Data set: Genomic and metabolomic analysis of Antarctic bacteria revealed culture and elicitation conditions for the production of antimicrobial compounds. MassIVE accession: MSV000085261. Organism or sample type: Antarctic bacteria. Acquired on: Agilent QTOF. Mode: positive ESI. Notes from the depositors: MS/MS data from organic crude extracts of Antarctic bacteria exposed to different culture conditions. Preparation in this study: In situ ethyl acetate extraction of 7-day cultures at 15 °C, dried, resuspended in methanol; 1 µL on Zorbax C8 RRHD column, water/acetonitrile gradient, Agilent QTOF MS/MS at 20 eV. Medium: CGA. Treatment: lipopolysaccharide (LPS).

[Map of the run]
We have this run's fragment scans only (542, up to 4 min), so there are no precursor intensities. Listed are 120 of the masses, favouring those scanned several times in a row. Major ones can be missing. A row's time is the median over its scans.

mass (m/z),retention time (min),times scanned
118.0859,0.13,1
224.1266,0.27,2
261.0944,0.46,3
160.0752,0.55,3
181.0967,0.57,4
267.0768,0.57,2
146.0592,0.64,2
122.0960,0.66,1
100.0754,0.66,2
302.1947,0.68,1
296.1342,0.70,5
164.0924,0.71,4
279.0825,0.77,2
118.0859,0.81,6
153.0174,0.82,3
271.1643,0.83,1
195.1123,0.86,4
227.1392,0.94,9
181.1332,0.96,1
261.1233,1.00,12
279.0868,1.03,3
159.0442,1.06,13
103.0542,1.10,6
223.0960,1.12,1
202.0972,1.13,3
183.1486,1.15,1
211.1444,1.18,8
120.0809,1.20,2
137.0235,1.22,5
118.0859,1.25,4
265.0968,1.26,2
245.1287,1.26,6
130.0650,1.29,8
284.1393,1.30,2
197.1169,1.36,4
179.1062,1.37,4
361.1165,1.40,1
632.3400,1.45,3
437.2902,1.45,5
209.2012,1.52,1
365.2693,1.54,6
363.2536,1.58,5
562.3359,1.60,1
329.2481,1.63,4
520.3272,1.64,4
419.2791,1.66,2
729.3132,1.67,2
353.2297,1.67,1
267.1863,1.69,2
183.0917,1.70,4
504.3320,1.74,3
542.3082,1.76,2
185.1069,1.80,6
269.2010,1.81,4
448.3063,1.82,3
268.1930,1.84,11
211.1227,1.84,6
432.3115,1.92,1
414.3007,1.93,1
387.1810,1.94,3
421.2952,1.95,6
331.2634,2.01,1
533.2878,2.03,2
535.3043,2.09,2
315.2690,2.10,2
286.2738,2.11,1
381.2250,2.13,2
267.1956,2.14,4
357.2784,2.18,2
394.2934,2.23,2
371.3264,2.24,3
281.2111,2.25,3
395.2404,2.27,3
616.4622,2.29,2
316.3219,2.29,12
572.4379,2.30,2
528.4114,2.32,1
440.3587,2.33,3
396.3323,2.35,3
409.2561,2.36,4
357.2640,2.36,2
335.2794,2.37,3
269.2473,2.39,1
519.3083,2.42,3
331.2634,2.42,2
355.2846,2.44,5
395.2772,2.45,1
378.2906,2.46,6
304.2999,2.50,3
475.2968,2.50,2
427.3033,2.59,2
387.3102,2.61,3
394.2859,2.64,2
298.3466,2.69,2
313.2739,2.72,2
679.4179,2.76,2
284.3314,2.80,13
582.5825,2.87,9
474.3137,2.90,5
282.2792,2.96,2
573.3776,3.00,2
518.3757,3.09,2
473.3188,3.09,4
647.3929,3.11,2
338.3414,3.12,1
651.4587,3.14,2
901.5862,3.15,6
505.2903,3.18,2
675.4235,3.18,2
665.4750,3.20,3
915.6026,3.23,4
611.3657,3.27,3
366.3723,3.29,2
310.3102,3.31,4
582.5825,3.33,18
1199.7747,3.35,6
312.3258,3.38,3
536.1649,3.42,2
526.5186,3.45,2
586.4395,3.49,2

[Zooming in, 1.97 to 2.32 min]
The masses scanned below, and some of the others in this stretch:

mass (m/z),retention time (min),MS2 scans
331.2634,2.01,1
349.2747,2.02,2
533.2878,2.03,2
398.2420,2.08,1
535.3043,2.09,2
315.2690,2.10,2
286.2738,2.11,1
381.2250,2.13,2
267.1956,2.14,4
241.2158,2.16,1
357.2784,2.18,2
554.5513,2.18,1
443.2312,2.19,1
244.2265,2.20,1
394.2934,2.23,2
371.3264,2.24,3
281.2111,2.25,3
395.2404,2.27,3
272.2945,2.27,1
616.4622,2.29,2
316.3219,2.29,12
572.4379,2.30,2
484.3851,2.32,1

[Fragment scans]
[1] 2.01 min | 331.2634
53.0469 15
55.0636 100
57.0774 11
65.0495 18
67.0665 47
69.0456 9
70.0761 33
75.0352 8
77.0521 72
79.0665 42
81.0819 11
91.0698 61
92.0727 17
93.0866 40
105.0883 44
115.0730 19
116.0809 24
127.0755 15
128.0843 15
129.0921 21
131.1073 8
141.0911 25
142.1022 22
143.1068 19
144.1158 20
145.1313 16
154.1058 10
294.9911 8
Best ion formula, uncertain: C22H35O2+. This scan alone may not settle the call. Much of the strong signal is not assigned to this ion.

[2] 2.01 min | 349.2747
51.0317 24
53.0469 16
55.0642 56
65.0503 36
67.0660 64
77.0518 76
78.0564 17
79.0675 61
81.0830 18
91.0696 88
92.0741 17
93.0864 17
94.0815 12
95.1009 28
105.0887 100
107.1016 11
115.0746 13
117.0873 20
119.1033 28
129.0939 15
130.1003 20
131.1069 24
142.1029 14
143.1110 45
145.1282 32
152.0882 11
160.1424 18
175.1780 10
By mass alone: 160.1424 C7H18N3O+. Formula: undetermined. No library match.

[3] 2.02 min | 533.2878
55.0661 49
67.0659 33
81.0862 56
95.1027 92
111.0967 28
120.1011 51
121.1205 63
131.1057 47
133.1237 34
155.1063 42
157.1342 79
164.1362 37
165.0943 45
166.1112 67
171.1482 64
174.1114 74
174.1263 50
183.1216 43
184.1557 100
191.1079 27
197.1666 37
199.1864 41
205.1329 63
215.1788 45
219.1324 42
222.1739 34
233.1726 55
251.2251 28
By mass alone: 157.1342 C8H17N2O+, 120.1011 C5H14NO2+. Formula: undetermined. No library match.

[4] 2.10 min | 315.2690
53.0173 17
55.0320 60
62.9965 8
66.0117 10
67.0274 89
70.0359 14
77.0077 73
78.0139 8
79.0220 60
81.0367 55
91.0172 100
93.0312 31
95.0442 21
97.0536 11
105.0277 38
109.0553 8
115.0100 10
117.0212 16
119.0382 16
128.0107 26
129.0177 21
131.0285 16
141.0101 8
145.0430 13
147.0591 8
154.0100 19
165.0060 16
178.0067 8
Best ion formula, uncertain: C22H35O+. This scan alone may not settle the call. Much of the strong signal is not assigned to this ion.

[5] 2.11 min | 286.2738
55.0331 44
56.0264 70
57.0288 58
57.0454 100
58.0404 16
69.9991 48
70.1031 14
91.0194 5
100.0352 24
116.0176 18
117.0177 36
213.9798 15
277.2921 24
Best ion formula, uncertain: C17H36NO2+. This scan alone may not settle the call. Much of the strong signal is not assigned to this ion.

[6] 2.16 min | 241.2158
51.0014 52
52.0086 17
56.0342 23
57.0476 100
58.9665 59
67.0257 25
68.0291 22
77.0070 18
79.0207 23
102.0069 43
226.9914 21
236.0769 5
Best ion formula, uncertain: C15H29O2+. This scan alone may not settle the call. Much of the strong signal is not assigned to this ion.

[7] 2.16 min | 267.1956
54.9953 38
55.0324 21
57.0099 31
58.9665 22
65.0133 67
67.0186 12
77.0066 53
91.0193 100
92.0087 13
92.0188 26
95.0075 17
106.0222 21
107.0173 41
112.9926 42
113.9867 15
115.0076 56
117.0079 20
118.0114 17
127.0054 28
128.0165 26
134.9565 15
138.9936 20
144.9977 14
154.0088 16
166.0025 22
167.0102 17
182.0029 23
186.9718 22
Best ion formula, uncertain: C16H27O3+. This scan alone may not settle the call. Much of the strong signal is not assigned to this ion.

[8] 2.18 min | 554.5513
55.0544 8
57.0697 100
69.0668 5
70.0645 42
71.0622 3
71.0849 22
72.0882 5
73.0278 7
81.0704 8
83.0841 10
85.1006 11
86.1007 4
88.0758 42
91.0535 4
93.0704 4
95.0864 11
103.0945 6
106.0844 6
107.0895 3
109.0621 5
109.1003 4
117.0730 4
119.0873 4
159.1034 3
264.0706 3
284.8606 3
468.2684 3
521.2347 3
Best ion formula, uncertain: C35H72NO3+.
Peak formulas, by exact mass: 55.0544: C4H7+; 57.0697: C4H9+; 71.0849: C5H11+; 73.0278: C3H5O2+; 81.0704: C6H9+; 83.0841: C6H11+; 85.1006: C6H13+; 95.0864: C7H11+; 109.1003: C8H13+

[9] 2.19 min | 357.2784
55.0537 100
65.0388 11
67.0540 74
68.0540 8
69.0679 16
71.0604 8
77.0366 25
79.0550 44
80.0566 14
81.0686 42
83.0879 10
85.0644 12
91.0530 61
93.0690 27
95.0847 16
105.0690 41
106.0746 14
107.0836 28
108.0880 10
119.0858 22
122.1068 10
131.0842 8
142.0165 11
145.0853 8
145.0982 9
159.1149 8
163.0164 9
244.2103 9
Best ion formula, uncertain: C24H37O2+.
Peak formulas, by exact mass: 55.0537: C4H7+; 65.0388: C5H5+; 67.0540: C5H7+; 79.0550: C6H7+; 81.0686: C6H9+; 85.0644: C5H9O+; 91.0530: C7H7+; 93.0690: C7H9+; 95.0847: C7H11+; 105.0690: C8H9+; 107.0836: C8H11+; 119.0858: C9H11+; 131.0842: C10H11+; 159.1149: C12H15+

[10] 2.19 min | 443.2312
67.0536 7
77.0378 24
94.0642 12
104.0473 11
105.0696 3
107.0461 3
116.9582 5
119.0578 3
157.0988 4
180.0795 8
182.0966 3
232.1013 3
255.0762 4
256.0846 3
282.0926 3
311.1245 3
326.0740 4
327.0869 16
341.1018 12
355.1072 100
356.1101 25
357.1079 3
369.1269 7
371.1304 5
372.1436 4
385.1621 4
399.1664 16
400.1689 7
Best ion formula, uncertain: C28H31N2O3+. Much of the strong signal is not assigned to this ion.

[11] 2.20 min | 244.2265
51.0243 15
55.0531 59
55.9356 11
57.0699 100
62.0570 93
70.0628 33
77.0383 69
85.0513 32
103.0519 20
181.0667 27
Likely formula C14H29NO2 ([M+H]+, ion C14H30NO2+).
Peak formulas, by exact mass: 51.0243: C4H3+; 55.0531: C4H7+; 57.0699: C4H9+; 77.0383: C6H5+
Ranked candidates for C14H29NO2 [M+H]+: N-lauroylethanolamine, CCCCCCCCCCCC(=O)NCCO 0.42; not listed 0.58

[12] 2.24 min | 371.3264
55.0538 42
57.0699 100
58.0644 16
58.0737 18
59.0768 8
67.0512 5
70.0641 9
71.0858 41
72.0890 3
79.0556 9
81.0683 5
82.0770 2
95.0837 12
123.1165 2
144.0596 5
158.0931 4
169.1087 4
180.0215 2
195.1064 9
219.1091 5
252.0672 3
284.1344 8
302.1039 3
The ion is C21H43N2O3+.
Peak formulas, by exact mass: 55.0538: C4H7+; 57.0699: C4H9+; 58.0644: C3H8N+; 70.0641: C4H8N+; 71.0858: C5H11+; 79.0556: C6H7+; 81.0683: C6H9+; 95.0837: C7H11+

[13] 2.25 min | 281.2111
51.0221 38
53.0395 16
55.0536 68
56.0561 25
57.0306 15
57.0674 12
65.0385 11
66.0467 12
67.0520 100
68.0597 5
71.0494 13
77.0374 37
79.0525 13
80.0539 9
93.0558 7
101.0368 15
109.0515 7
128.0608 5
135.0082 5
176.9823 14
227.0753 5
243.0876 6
The ion is C17H29O3+. This scan alone may not settle the call.
Peak formulas, by exact mass: 51.0221: C4H3+; 53.0395: C4H5+; 55.0536: C4H7+; 65.0385: C5H5+; 71.0494: C4H7O+; 77.0374: C6H5+; 79.0525: C6H7+; 93.0558: C3H9O3+; 101.0368: C8H5+

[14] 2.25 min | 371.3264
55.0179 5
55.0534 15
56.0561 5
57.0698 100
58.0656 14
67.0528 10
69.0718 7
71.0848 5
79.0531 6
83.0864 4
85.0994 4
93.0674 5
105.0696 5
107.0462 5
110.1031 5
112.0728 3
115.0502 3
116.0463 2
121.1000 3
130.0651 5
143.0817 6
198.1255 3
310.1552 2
The ion is C21H43N2O3+.
Peak formulas, by exact mass: 55.0179: C3H3O+; 55.0534: C4H7+; 57.0698: C4H9+; 58.0656: C3H8N+; 67.0528: C5H7+; 71.0848: C5H11+; 79.0531: C6H7+; 85.0994: C6H13+; 105.0696: C8H9+; 107.0462: C2H7N2O3+; 130.0651: C9H8N+; 143.0817: C6H11N2O2+

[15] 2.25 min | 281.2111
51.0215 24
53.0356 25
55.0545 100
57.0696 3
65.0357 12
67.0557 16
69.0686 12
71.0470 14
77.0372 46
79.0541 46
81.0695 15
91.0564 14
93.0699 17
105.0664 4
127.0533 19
The ion is C17H29O3+.
Peak formulas, by exact mass: 51.0215: C4H3+; 55.0545: C4H7+; 69.0686: C5H9+; 77.0372: C6H5+; 79.0541: C6H7+; 81.0695: C6H9+; 93.0699: C7H9+; 127.0533: C10H7+

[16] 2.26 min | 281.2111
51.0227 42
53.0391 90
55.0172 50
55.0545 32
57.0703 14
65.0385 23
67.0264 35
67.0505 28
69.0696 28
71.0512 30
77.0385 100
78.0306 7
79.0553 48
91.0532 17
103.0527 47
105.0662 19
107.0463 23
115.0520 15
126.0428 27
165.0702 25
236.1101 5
Best ion formula, uncertain: C17H29O3+.
Peak formulas, by exact mass: 51.0227: C4H3+; 53.0391: C4H5+; 55.0172: C3H3O+; 55.0545: C4H7+; 57.0703: C4H9+; 65.0385: C5H5+; 69.0696: C5H9+; 77.0385: C6H5+; 79.0553: C6H7+; 91.0532: C7H7+; 103.0527: C8H7+
Ranked candidates for C17H28O3 [M+H]+: Dihydropanaxacol, CCCCCCCC(O)C(O)CC#CC#CC(O)CC 0.36; not listed 0.64

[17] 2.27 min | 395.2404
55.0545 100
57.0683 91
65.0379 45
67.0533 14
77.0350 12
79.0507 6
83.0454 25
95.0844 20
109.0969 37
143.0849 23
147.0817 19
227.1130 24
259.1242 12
By mass alone: 57.0683 C4H9+, 55.0545 C4H7+. Formula: undetermined. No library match.

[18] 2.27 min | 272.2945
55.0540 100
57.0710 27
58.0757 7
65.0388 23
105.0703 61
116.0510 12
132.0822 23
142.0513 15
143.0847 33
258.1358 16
Best ion formula, uncertain: C17H38NO+. This scan alone may not settle the call.

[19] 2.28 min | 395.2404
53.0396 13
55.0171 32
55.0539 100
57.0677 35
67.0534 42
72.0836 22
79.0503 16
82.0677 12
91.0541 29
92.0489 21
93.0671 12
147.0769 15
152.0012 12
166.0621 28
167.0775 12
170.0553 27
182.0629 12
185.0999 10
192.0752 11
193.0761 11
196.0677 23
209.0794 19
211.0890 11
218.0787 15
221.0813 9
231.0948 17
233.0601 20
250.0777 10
Best ion formula, uncertain: C20H36NaO6+. Another ion of the same compound would help confirm this.
Peak formulas, by exact mass: 53.0396: C4H5+; 55.0171: C3H3O+; 55.0539: C4H7+; 67.0534: C5H7+; 91.0541: C7H7+; 147.0769: C8H12NaO+

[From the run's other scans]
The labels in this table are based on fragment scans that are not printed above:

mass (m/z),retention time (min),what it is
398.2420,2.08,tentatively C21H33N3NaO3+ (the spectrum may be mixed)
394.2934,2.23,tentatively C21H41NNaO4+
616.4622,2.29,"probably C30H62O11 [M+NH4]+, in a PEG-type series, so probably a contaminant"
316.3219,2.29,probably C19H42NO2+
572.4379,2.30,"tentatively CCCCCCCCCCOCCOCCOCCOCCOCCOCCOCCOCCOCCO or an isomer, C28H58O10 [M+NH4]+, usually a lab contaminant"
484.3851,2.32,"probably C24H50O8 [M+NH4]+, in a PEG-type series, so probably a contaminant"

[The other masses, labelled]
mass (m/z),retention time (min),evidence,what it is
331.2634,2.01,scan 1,tentatively C22H35O2+ (the spectrum may be mixed)
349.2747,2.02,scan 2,unknown
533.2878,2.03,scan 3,unknown
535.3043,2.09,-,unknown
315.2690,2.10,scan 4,tentatively C22H35O+ (the spectrum may be mixed)
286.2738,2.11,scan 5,tentatively C17H36NO2+ (the spectrum may be mixed)
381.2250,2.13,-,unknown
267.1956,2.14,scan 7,tentatively C16H27O3+ (the spectrum may be mixed)
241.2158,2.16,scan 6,tentatively C15H29O2+ (the spectrum may be mixed)
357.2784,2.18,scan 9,tentatively C24H37O2+
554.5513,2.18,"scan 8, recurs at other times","tentatively C35H72NO3+ (perhaps background, or a peak's tail)"
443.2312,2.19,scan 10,tentatively C28H31N2O3+ (the spectrum may be mixed)
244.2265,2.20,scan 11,probably C14H29NO2 [M+H]+
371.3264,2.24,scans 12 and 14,C21H43N2O3+
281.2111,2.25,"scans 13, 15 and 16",probably C17H29O3+
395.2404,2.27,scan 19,tentatively C20H36NaO6+
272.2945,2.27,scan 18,tentatively C17H38NO+